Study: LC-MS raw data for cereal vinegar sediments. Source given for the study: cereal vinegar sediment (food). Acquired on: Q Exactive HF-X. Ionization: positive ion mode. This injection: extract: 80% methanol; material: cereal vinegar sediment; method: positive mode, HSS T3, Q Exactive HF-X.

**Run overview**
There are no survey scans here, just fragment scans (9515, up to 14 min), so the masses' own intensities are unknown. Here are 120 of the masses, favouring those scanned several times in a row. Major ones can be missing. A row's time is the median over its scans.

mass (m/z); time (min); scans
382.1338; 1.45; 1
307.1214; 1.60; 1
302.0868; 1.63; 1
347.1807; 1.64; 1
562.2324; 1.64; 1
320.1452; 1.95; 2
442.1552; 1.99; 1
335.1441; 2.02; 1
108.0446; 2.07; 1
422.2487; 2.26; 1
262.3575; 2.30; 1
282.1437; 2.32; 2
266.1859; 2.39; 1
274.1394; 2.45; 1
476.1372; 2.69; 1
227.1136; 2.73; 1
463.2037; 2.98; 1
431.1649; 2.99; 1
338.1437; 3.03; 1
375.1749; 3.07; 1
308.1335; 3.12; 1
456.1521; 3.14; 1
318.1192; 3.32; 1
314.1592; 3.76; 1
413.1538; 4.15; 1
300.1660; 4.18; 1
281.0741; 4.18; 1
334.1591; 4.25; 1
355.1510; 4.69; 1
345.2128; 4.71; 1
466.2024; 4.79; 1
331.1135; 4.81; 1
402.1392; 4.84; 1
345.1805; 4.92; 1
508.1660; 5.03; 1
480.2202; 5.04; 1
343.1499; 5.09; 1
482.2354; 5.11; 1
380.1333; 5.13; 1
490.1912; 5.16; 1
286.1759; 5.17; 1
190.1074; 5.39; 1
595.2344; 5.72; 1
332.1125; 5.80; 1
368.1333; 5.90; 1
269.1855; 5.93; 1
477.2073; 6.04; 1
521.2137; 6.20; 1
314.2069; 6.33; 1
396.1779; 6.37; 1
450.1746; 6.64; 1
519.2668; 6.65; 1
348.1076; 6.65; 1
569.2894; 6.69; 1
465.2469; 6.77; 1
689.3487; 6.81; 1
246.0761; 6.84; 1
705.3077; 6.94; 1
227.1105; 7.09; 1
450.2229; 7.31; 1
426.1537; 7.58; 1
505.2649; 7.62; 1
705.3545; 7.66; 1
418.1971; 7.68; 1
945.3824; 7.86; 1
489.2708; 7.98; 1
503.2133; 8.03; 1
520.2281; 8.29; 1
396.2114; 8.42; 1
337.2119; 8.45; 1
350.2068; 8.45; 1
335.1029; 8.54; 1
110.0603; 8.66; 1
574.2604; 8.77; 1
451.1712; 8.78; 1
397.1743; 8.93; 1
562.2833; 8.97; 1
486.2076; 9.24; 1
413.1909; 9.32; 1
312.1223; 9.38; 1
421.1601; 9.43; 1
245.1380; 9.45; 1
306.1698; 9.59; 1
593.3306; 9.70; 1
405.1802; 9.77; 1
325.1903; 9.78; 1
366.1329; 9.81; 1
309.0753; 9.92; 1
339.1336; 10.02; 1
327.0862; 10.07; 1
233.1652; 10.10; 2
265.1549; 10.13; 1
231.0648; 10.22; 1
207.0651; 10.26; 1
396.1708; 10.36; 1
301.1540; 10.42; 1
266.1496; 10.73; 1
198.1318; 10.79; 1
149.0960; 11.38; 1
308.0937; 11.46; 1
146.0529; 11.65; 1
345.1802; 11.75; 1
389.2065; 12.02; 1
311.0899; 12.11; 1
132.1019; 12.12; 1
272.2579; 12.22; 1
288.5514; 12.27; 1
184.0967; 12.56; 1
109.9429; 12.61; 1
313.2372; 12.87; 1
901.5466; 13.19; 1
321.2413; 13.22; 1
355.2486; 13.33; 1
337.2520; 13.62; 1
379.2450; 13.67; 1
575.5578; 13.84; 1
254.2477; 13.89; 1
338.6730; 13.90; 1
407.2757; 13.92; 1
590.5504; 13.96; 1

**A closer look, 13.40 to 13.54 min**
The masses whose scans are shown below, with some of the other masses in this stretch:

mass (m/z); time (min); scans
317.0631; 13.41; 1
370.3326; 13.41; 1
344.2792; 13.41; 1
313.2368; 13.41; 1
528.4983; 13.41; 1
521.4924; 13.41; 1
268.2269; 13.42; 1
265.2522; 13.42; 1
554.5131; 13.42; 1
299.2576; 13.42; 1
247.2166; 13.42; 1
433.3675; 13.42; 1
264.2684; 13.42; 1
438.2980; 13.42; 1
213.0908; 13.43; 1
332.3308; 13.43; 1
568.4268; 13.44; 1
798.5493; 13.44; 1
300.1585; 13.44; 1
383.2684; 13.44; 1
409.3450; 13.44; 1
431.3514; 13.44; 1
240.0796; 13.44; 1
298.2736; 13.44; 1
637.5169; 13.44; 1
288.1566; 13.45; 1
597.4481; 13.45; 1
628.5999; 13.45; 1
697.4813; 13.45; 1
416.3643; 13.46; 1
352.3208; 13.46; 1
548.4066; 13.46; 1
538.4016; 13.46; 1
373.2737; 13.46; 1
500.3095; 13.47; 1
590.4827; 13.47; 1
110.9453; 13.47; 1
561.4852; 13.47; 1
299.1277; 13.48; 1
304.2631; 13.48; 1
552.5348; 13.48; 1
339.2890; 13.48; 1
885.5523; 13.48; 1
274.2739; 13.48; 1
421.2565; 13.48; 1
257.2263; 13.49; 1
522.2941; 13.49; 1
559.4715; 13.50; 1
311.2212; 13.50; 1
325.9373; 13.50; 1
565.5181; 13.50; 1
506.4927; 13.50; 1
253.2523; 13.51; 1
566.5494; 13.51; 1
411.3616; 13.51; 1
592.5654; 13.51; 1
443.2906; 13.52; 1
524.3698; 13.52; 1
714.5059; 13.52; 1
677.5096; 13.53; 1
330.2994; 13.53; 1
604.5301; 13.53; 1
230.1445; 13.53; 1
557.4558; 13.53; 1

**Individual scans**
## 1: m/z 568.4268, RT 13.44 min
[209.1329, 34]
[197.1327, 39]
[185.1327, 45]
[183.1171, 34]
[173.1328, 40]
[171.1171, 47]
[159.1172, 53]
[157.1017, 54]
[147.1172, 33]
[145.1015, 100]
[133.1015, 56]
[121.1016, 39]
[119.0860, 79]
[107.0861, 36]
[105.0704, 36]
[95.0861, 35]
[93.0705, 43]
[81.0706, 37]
Low-mass fragments fit 173.1328 C13H17+, 171.1171 C13H15+, 159.1172 C12H15+, 157.1017 C12H13+, 147.1172 C11H15+, 145.1015 C11H13+, 133.1015 C10H13+, 121.1016 C9H13+, 119.0860 C9H11+, 107.0861 C8H11+, 105.0704 C8H9+, 95.0861 C7H11+, 93.0705 C7H9+, 81.0706 C6H9+. Candidate ion formulas, none certain: C36H59NO2P+, score 0.13. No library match.

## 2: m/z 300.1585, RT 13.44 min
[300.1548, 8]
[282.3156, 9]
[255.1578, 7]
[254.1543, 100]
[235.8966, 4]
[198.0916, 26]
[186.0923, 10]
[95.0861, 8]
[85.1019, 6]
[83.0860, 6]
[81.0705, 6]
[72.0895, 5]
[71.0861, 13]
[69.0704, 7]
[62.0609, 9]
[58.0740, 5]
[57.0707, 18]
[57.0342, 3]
Composition C18H22NO3+; not identified further. Confidence 0.98.
Peak formulas, by exact mass: 57.0707 C4H9+ | 62.0609 C2H8NO+ | 69.0704 C5H9+ | 71.0861 C5H11+ | 81.0705 C6H9+ | 83.0860 C6H11+ | 85.1019 C6H13+ | 95.0861 C7H11+ | 186.0923 C12H12NO+ | 198.0916 C13H12NO+ | 254.1543 C17H20NO+

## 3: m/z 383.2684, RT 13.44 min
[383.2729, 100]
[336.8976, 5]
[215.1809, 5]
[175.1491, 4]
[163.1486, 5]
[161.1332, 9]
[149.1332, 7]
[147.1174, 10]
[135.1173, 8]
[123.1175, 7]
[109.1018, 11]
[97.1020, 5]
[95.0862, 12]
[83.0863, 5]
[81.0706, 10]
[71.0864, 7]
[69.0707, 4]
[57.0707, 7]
Candidate ion formulas, none certain: C24H35N2O2+, score 0.58. Top candidate: [M+H]+ of C24H34N2O2. Under C24H35N2O2+: fragments: 215.1809 C16H23+, 175.1491 C13H19+, 163.1486 C12H19+, 161.1332 C12H17+, 149.1332 C11H17+, 147.1174 C11H15+, 135.1173 C10H15+, 123.1175 C9H15+, 109.1018 C8H13+, 97.1020 C7H13+, 95.0862 C7H11+, 83.0863 C6H11+, 81.0706 C6H9+, 71.0864 C5H11+, 69.0707 C5H9+, 57.0707 C4H9+. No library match.

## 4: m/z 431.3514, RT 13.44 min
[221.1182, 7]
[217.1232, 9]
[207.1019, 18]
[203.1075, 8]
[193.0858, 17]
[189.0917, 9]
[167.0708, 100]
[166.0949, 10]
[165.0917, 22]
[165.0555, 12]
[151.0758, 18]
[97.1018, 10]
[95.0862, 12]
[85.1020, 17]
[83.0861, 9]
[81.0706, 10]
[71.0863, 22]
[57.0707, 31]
Likely formula C28H46O3 ([M+H]+, ion C28H47O3+). Confidence 0.75.
Possible structures for C28H46O3 [M+H]+ (probability): CC(=CCC1=C(O)C(C)=C(C)C(=O)C1=O)CCCC(C)CCCC(C)CCCC(C)C 25% | CC1=C(C)C2=C(CCC(C)(CCCC(C)CCCC(C)CCCC(C)C)O2)C(=O)C1=O 19% | 2-hexadecyl-2,7,8-trimethyl-3,4-dihydrochromene-5,6-dione, CCCCCCCCCCCCCCCCC1(C)CCC2=C(O1)C(C)=C(C)C(=O)C2=O 3% | other 53%
Peak formulas, by exact mass: 57.0707 C4H9+ | 71.0863 C5H11+ | 81.0706 C6H9+ | 83.0861 C6H11+ | 85.1020 C6H13+ | 95.0862 C7H11+ | 97.1018 C7H13+ | 151.0758 C9H11O2+ | 165.0555 C9H9O3+ | 165.0917 C10H13O2+ | 167.0708 C9H11O3+ | 189.0917 C12H13O2+ | 203.1075 C13H15O2+ | 207.1019 C12H15O3+ | 217.1232 C14H17O2+ | 221.1182 C13H17O3+

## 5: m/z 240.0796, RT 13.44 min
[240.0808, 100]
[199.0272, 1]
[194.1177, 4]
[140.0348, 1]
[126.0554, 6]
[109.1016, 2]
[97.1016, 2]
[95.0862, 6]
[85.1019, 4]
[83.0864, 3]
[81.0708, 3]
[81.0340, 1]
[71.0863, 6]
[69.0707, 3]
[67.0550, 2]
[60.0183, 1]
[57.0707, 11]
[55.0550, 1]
Low-mass fragments fit 126.0554 C6H8NO2+, 109.1016 C8H13+, 97.1016 C7H13+, 95.0862 C7H11+, 85.1019 C6H13+, 83.0864 C6H11+, 81.0708 C6H9+, 81.0340 C5H5O+, 71.0863 C5H11+, 69.0707 C5H9+, 67.0550 C5H7+, 57.0707 C4H9+, 55.0550 C4H7+. Candidate ion formulas, none certain: C10H14N3O2S+, score 0.49. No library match.

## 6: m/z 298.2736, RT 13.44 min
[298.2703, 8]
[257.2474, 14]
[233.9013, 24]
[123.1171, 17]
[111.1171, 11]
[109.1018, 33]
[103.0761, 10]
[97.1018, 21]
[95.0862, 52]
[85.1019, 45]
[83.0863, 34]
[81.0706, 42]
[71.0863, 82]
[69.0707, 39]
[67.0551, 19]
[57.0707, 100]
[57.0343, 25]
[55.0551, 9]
Composition C18H36NO2+; not identified further. Confidence 1.00.
Peak formulas, by exact mass: 55.0551 C4H7+ | 57.0343 C3H5O+ | 57.0707 C4H9+ | 67.0551 C5H7+ | 69.0707 C5H9+ | 71.0863 C5H11+ | 81.0706 C6H9+ | 83.0863 C6H11+ | 85.1019 C6H13+ | 95.0862 C7H11+ | 97.1018 C7H13+ | 103.0761 C5H11O2+ | 109.1018 C8H13+ | 111.1171 C8H15+ | 123.1171 C9H15+

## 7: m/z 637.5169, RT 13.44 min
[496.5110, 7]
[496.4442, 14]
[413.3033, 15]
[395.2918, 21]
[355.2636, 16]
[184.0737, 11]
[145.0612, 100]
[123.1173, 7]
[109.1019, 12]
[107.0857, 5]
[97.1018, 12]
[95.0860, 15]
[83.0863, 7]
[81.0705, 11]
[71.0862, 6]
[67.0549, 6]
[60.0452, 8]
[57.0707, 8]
Low-mass fragments fit 145.0612 C5H9N2O3+, 123.1173 C9H15+, 109.1019 C8H13+, 97.1018 C7H13+, 95.0860 C7H11+, 83.0863 C6H11+, 81.0705 C6H9+, 71.0862 C5H11+, 67.0549 C5H7+, 60.0452 C2H6NO+, 57.0707 C4H9+. Formula: undetermined. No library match.

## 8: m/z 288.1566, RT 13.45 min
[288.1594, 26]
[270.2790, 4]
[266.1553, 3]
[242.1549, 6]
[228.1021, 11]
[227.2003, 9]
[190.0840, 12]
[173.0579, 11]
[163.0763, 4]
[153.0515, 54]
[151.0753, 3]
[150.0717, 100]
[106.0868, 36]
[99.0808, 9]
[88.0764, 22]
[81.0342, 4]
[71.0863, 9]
Low-mass fragments fit 106.0868 C4H12NO2+, 99.0808 C6H11O+, 88.0764 C4H10NO+, 71.0863 C5H11+. Formula: undetermined. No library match.

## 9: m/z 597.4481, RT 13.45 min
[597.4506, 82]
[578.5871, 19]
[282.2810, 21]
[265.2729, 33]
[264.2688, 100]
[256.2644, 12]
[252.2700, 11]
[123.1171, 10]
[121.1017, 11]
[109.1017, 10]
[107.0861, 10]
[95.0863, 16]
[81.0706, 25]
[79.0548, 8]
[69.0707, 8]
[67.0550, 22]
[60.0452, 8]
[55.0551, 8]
Tentative composition C36H62NaO5+. This ion alone may not settle the call. Some main peaks are unassigned, so the spectrum may be mixed.

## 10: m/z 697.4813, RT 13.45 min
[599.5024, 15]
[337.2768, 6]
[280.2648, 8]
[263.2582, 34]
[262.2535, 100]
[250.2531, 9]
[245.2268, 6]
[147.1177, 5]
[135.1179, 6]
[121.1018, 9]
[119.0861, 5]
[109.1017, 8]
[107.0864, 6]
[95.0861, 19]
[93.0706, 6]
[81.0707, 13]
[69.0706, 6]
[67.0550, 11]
Low-mass fragments fit 147.1177 C11H15+, 135.1179 C10H15+, 121.1018 C9H13+, 119.0861 C9H11+, 109.1017 C8H13+, 107.0864 C8H11+, 95.0861 C7H11+, 93.0706 C7H9+, 81.0707 C6H9+, 69.0706 C5H9+, 67.0550 C5H7+. Formula: undetermined. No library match.

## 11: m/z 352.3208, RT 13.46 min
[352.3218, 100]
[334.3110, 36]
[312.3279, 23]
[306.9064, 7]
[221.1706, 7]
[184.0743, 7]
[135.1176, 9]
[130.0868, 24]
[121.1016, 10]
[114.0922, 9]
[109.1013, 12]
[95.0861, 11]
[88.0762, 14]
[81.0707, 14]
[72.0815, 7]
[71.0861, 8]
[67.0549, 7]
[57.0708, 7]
Composition C22H42NO2+; not identified further. Confidence 1.00.
Peak formulas, by exact mass: 57.0708 C4H9+ | 67.0549 C5H7+ | 71.0861 C5H11+ | 72.0815 C4H10N+ | 81.0707 C6H9+ | 88.0762 C4H10NO+ | 95.0861 C7H11+ | 109.1013 C8H13+ | 114.0922 C6H12NO+ | 121.1016 C9H13+ | 130.0868 C6H12NO2+ | 135.1176 C10H15+ | 334.3110 C22H40NO+ | 352.3218 C22H42NO2+ (precursor)

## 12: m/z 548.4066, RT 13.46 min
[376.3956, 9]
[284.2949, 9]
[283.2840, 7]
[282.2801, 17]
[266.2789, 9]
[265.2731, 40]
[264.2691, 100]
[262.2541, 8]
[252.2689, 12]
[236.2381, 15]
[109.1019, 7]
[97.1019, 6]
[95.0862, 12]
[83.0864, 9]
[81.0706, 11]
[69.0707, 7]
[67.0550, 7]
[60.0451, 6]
Low-mass fragments fit 109.1019 C8H13+, 97.1019 C7H13+, 95.0862 C7H11+, 83.0864 C6H11+, 81.0706 C6H9+, 69.0707 C5H9+, 67.0550 C5H7+, 60.0451 C2H6NO+. Formula: undetermined. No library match.

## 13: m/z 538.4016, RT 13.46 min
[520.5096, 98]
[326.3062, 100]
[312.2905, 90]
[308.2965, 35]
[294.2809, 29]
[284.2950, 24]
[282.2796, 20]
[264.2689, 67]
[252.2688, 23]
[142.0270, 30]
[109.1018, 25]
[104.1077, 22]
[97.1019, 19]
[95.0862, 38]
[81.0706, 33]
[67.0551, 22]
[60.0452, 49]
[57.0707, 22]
Low-mass fragments fit 109.1018 C8H13+, 104.1077 C5H14NO+, 97.1019 C7H13+, 95.0862 C7H11+, 81.0706 C6H9+, 67.0551 C5H7+, 60.0452 C2H6NO+, 57.0707 C4H9+. Formula: undetermined. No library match.

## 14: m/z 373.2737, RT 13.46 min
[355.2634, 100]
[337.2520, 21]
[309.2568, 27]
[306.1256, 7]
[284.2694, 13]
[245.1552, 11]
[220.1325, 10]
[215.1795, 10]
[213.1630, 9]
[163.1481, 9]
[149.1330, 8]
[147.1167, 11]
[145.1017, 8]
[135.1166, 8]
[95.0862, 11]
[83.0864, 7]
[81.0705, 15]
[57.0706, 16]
Likely formula C24H36O3 ([M+H]+, ion C24H37O3+).

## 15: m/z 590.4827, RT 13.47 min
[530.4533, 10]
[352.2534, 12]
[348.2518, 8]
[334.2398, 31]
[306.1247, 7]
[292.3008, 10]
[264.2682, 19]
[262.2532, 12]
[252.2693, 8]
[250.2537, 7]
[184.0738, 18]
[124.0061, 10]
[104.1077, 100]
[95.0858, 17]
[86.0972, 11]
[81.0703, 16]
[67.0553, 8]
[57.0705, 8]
Low-mass fragments fit 104.1077 C5H14NO+, 95.0858 C7H11+, 86.0972 C5H12N+, 81.0703 C6H9+, 57.0705 C4H9+. Formula: undetermined. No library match.

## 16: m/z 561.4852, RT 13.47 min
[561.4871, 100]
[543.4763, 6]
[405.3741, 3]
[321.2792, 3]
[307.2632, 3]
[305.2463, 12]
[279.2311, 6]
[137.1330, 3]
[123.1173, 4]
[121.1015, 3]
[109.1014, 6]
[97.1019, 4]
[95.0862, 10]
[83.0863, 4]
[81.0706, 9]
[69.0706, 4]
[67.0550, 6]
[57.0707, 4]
Tentative composition C34H66NaO4+. This ion alone may not settle the call. Confidence 0.84.
Peak formulas, by exact mass: 57.0707 C4H9+ | 67.0550 C5H7+ | 69.0706 C5H9+ | 81.0706 C6H9+ | 83.0863 C6H11+ | 95.0862 C7H11+ | 97.1019 C7H13+ | 109.1014 C8H13+ | 121.1015 C9H13+ | 123.1173 C9H15+ | 137.1330 C10H17+ | 279.2311 C16H32NaO2+ | 305.2463 C18H34NaO2+ | 307.2632 C18H36NaO2+ | 321.2792 C21H37O2+ | 405.3741 C27H49O2+ | 543.4763 C34H64NaO3+ | 561.4871 C34H66NaO4+ (precursor)

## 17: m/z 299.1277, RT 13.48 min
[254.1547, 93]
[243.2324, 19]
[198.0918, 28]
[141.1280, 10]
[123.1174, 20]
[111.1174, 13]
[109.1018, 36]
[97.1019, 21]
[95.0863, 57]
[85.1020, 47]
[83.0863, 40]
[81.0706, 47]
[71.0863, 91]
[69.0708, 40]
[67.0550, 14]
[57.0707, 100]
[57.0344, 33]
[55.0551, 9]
Tentative composition C18H19O4+. Confidence 0.72.
Peak formulas, by exact mass: 55.0551 C4H7+ | 57.0344 C3H5O+ | 57.0707 C4H9+ | 67.0550 C5H7+ | 69.0708 C5H9+ | 71.0863 C5H11+ | 81.0706 C6H9+ | 83.0863 C6H11+ | 85.1020 C6H13+ | 95.0863 C7H11+ | 97.1019 C7H13+ | 109.1018 C8H13+

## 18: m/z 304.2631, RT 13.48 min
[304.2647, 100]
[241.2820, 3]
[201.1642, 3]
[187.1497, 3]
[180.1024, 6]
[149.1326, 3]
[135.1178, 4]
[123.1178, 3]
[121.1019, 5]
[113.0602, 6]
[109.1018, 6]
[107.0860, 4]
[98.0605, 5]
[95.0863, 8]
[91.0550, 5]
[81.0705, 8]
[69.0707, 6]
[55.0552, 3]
Composition C20H34NO+; not identified further. Confidence 0.99.
Peak formulas, by exact mass: 55.0552 C4H7+ | 69.0707 C5H9+ | 81.0705 C6H9+ | 91.0550 C7H7+ | 95.0863 C7H11+ | 98.0605 C5H8NO+ | 107.0860 C8H11+ | 109.1018 C8H13+ | 121.1019 C9H13+ | 123.1178 C9H15+ | 135.1178 C10H15+ | 149.1326 C11H17+ | 187.1497 C14H19+ | 201.1642 C15H21+ | 304.2647 C20H34NO+ (precursor)

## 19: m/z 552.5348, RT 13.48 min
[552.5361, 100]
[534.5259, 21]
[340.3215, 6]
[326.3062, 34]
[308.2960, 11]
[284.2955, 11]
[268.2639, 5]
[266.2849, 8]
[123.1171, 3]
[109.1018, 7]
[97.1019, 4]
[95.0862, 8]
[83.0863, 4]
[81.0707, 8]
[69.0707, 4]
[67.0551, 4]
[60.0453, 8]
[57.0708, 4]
Tentatively the lipid Cer 35:0;O3 (C35H71NO4, [M+H-H2O]+). Confidence 0.55.
Peak formulas, by exact mass: 57.0708 C4H9+ | 60.0453 C2H6NO+ | 67.0551 C5H7+ | 69.0707 C5H9+ | 81.0707 C6H9+ | 83.0863 C6H11+ | 95.0862 C7H11+ | 97.1019 C7H13+ | 109.1018 C8H13+ | 123.1171 C9H15+ | 266.2849 C18H36N+ | 268.2639 C17H34NO+ | 284.2955 C18H38NO+ | 308.2960 C20H38NO+ | 326.3062 C20H40NO2+ | 340.3215 C21H42NO2+ | 534.5259 C35H68NO2+ | 552.5361 C35H70NO3+ (precursor)

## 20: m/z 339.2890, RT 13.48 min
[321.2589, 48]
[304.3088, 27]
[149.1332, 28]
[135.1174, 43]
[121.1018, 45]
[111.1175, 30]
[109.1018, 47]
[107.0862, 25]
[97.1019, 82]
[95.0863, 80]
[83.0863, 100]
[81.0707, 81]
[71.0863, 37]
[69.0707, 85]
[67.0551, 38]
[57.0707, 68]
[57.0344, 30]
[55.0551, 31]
Likely formula C21H40O4 ([M+H-H2O]+, ion C21H39O3+). Confidence 0.95. Class: Glycerolipids.
Peak formulas, by exact mass: 55.0551 C4H7+ | 57.0344 C3H5O+ | 57.0707 C4H9+ | 67.0551 C5H7+ | 69.0707 C5H9+ | 71.0863 C5H11+ | 81.0707 C6H9+ | 83.0863 C6H11+ | 95.0863 C7H11+ | 97.1019 C7H13+ | 107.0862 C8H11+ | 109.1018 C8H13+ | 111.1175 C8H15+ | 121.1018 C9H13+ | 135.1174 C10H15+ | 149.1332 C11H17+

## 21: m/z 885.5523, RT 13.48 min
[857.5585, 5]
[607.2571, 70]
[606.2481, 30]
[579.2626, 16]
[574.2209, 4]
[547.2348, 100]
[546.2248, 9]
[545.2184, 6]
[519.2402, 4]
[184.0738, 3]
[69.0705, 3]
[M+H]+ of C55H72N4O6; a weak lead is Pheophytin-b, C=Cc1c(C)c2cc3nc(c4c5[nH]c(cc6nc(cc1[nH]2)C(C=O)=C6CC)c(C)c5C(=O)C4C(=O)OC)C(CCC(=O)OCC=C(C)CCCC(C)CCCC(C)CCCC(C)C)C3C or something close to it. Confidence 0.66. Class: Tetrapyrroles and derivatives.
Peak formulas, by exact mass: 547.2348 C33H31N4O4+ | 579.2626 C34H35N4O5+ | 606.2481 C35H34N4O6+• | 607.2571 C35H35N4O6+ | 857.5585 C54H73N4O5+

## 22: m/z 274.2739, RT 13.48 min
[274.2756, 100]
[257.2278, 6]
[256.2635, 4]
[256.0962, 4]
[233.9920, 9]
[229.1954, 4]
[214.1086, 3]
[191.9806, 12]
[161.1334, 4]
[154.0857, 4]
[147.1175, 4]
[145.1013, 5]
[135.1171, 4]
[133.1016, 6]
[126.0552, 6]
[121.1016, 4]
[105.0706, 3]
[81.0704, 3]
Tentative composition C16H36NO2+.

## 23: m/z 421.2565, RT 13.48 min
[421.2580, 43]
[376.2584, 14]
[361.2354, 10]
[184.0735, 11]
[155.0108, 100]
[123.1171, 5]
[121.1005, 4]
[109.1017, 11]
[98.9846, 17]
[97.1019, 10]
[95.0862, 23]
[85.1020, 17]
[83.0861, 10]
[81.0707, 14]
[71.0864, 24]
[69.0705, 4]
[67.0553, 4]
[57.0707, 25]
Tentative composition C22H38NaO6+. This ion alone may not settle the call. Confidence 0.65.
Peak formulas, by exact mass: 57.0707 C4H9+ | 67.0553 C5H7+ | 69.0705 C5H9+ | 71.0864 C5H11+ | 81.0707 C6H9+ | 83.0861 C6H11+ | 85.1020 C6H13+ | 95.0862 C7H11+ | 97.1019 C7H13+ | 109.1017 C8H13+ | 123.1171 C9H15+ | 361.2354 C20H34NaO4+ | 421.2580 C22H38NaO6+ (precursor)

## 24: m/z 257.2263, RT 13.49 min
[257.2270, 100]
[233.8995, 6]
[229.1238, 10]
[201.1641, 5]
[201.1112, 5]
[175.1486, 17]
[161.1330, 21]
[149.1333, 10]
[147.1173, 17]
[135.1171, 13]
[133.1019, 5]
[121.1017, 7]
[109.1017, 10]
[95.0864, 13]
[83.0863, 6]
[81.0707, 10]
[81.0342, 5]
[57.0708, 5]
Composition C19H29+; not identified further. Confidence 1.00.
Possible structures (probability): Androstane-3,17-diol, CC12CCC3C(CCC4CC(O)CCC43C)C1CCC2O as [M+H-2H2O]+ 16% | CC12CCCC1C1CC=C3CC(O)CCC3(C)C1CC2 as [M+H-H2O]+ 9% | CC12CCCC=C1CCC1C2CCC2(C)C(O)CCC12 as [M+H-H2O]+ 9% | other 66%
Peak formulas, by exact mass: 57.0708 C4H9+ | 81.0707 C6H9+ | 83.0863 C6H11+ | 95.0864 C7H11+ | 109.1017 C8H13+ | 121.1017 C9H13+ | 133.1019 C10H13+ | 135.1171 C10H15+ | 147.1173 C11H15+ | 149.1333 C11H17+ | 161.1330 C12H17+ | 175.1486 C13H19+ | 201.1641 C15H21+ | 257.2270 C19H29+ (precursor)

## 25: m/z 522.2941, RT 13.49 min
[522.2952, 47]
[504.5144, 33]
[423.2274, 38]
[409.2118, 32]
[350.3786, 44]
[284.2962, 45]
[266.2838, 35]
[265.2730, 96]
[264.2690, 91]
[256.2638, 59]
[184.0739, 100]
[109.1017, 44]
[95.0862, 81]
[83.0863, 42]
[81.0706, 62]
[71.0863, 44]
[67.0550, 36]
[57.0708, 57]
Low-mass fragments fit 109.1017 C8H13+, 95.0862 C7H11+, 83.0863 C6H11+, 81.0706 C6H9+, 71.0863 C5H11+, 67.0550 C5H7+. Formula: undetermined. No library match.

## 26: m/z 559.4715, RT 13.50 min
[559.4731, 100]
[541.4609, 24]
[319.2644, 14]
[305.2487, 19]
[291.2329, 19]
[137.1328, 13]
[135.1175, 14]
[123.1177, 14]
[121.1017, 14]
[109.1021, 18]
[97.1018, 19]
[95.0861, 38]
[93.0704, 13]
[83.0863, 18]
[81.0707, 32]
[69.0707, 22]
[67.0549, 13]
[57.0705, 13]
Composition C36H63O4+; not identified further. Confidence 0.98.
Peak formulas, by exact mass: 57.0705 C4H9+ | 67.0549 C5H7+ | 69.0707 C5H9+ | 81.0707 C6H9+ | 83.0863 C6H11+ | 93.0704 C7H9+ | 95.0861 C7H11+ | 97.1018 C7H13+ | 109.1021 C8H13+ | 121.1017 C9H13+ | 123.1177 C9H15+ | 135.1175 C10H15+ | 137.1328 C10H17+ | 291.2329 C19H31O2+ | 305.2487 C20H33O2+ | 319.2644 C21H35O2+ | 559.4731 C36H63O4+ (precursor)

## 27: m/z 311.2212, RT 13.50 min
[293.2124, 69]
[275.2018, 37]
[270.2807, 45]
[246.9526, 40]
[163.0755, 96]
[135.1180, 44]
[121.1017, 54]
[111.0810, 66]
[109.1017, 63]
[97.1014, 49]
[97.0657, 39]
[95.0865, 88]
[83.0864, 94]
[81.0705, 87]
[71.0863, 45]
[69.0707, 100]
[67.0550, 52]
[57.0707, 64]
Composition C18H31O4+; not identified further. Confidence 1.00.
Peak formulas, by exact mass: 57.0707 C4H9+ | 67.0550 C5H7+ | 69.0707 C5H9+ | 71.0863 C5H11+ | 81.0705 C6H9+ | 83.0864 C6H11+ | 95.0865 C7H11+ | 97.0657 C6H9O+ | 97.1014 C7H13+ | 109.1017 C8H13+ | 111.0810 C7H11O+ | 121.1017 C9H13+ | 135.1180 C10H15+ | 163.0755 C10H11O2+ | 275.2018 C18H27O2+ | 293.2124 C18H29O3+

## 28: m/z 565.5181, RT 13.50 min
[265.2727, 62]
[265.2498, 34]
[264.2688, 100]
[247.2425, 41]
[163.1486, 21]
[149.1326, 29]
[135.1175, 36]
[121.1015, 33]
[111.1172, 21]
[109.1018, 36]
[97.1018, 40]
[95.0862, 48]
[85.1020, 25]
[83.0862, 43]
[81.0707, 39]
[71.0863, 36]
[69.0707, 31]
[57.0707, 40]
Tentative composition C36H69O4+. A better scan would help confirm this. Confidence 0.87.
Peak formulas, by exact mass: 57.0707 C4H9+ | 69.0707 C5H9+ | 71.0863 C5H11+ | 81.0707 C6H9+ | 83.0862 C6H11+ | 85.1020 C6H13+ | 95.0862 C7H11+ | 97.1018 C7H13+ | 109.1018 C8H13+ | 111.1172 C8H15+ | 121.1015 C9H13+ | 135.1175 C10H15+ | 149.1326 C11H17+ | 163.1486 C12H19+ | 247.2425 C18H31+

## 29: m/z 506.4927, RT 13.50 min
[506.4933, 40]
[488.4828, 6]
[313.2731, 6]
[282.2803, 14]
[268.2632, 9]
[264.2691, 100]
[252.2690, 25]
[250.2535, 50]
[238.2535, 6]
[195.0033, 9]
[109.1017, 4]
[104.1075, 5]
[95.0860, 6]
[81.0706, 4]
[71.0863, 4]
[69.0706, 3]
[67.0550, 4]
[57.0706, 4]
Composition C33H64NO2+; not identified further. Confidence 1.00. Class: Sphingolipids.
Peak formulas, by exact mass: 67.0550 C5H7+ | 81.0706 C6H9+ | 95.0860 C7H11+ | 104.1075 C5H14NO+ | 109.1017 C8H13+ | 238.2535 C16H32N+ | 250.2535 C17H32N+ | 252.2690 C17H34N+ | 264.2691 C18H34N+ | 282.2803 C18H36NO+ | 506.4933 C33H64NO2+ (precursor)

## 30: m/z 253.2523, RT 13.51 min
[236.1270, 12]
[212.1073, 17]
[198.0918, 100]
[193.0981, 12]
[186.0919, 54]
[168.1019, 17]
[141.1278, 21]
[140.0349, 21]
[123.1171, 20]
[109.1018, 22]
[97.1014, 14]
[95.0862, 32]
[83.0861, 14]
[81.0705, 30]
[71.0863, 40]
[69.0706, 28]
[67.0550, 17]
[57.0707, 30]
Composition C17H33O+; not identified further. Confidence 0.95.
Peak formulas, by exact mass: 57.0707 C4H9+ | 67.0550 C5H7+ | 69.0706 C5H9+ | 71.0863 C5H11+ | 81.0705 C6H9+ | 83.0861 C6H11+ | 95.0862 C7H11+ | 97.1014 C7H13+ | 109.1018 C8H13+ | 123.1171 C9H15+ | 141.1278 C9H17O+

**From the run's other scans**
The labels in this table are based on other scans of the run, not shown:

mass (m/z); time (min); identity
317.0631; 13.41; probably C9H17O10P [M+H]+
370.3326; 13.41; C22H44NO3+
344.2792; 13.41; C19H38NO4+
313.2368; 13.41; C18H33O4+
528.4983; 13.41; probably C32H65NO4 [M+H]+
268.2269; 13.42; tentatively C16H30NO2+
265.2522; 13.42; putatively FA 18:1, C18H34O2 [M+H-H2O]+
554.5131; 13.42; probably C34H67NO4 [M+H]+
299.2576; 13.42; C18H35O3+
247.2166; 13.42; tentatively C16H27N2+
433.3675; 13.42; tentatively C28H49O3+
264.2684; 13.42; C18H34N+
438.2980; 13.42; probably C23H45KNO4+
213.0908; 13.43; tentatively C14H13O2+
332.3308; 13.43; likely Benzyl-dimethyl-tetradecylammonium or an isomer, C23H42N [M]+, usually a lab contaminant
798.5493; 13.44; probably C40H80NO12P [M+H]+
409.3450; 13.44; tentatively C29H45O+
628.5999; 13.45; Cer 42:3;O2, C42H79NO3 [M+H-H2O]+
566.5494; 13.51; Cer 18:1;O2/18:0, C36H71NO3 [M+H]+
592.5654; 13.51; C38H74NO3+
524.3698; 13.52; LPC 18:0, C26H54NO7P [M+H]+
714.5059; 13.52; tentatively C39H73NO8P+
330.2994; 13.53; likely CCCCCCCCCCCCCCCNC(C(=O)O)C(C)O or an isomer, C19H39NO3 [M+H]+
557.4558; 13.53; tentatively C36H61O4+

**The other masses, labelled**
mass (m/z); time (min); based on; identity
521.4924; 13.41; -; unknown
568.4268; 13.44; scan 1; unknown
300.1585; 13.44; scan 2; C18H22NO3+
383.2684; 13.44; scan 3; unknown
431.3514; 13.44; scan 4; probably C28H46O3 [M+H]+
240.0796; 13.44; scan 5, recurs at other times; unknown (perhaps background, or a peak's tail)
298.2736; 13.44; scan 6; C18H36NO2+
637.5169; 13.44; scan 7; unknown
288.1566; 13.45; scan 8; unknown
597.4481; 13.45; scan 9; tentatively C36H62NaO5+ (the spectrum may be mixed)
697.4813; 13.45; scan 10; unknown
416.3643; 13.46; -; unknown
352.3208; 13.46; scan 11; C22H42NO2+
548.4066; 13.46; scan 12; unknown
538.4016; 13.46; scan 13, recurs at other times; unknown (perhaps background, or a peak's tail)
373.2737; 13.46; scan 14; probably C24H36O3 [M+H]+
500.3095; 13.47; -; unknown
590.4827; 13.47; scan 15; unknown
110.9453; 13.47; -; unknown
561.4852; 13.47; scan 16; tentatively C34H66NaO4+
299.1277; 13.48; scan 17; tentatively C18H19O4+
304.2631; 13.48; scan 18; C20H34NO+
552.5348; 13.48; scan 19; tentatively Cer 35:0;O3, C35H71NO4 [M+H-H2O]+
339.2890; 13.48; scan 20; probably C21H40O4 [M+H-H2O]+
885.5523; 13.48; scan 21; tentatively Pheophytin-b or an isomer, C55H72N4O6 [M+H]+
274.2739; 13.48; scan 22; tentatively C16H36NO2+
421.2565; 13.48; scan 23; tentatively C22H38NaO6+
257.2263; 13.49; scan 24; C19H29+
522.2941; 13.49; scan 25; unknown
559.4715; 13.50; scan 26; C36H63O4+
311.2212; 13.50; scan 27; C18H31O4+
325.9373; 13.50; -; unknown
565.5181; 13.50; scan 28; tentatively C36H69O4+
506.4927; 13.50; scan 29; C33H64NO2+
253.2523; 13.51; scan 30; C17H33O+
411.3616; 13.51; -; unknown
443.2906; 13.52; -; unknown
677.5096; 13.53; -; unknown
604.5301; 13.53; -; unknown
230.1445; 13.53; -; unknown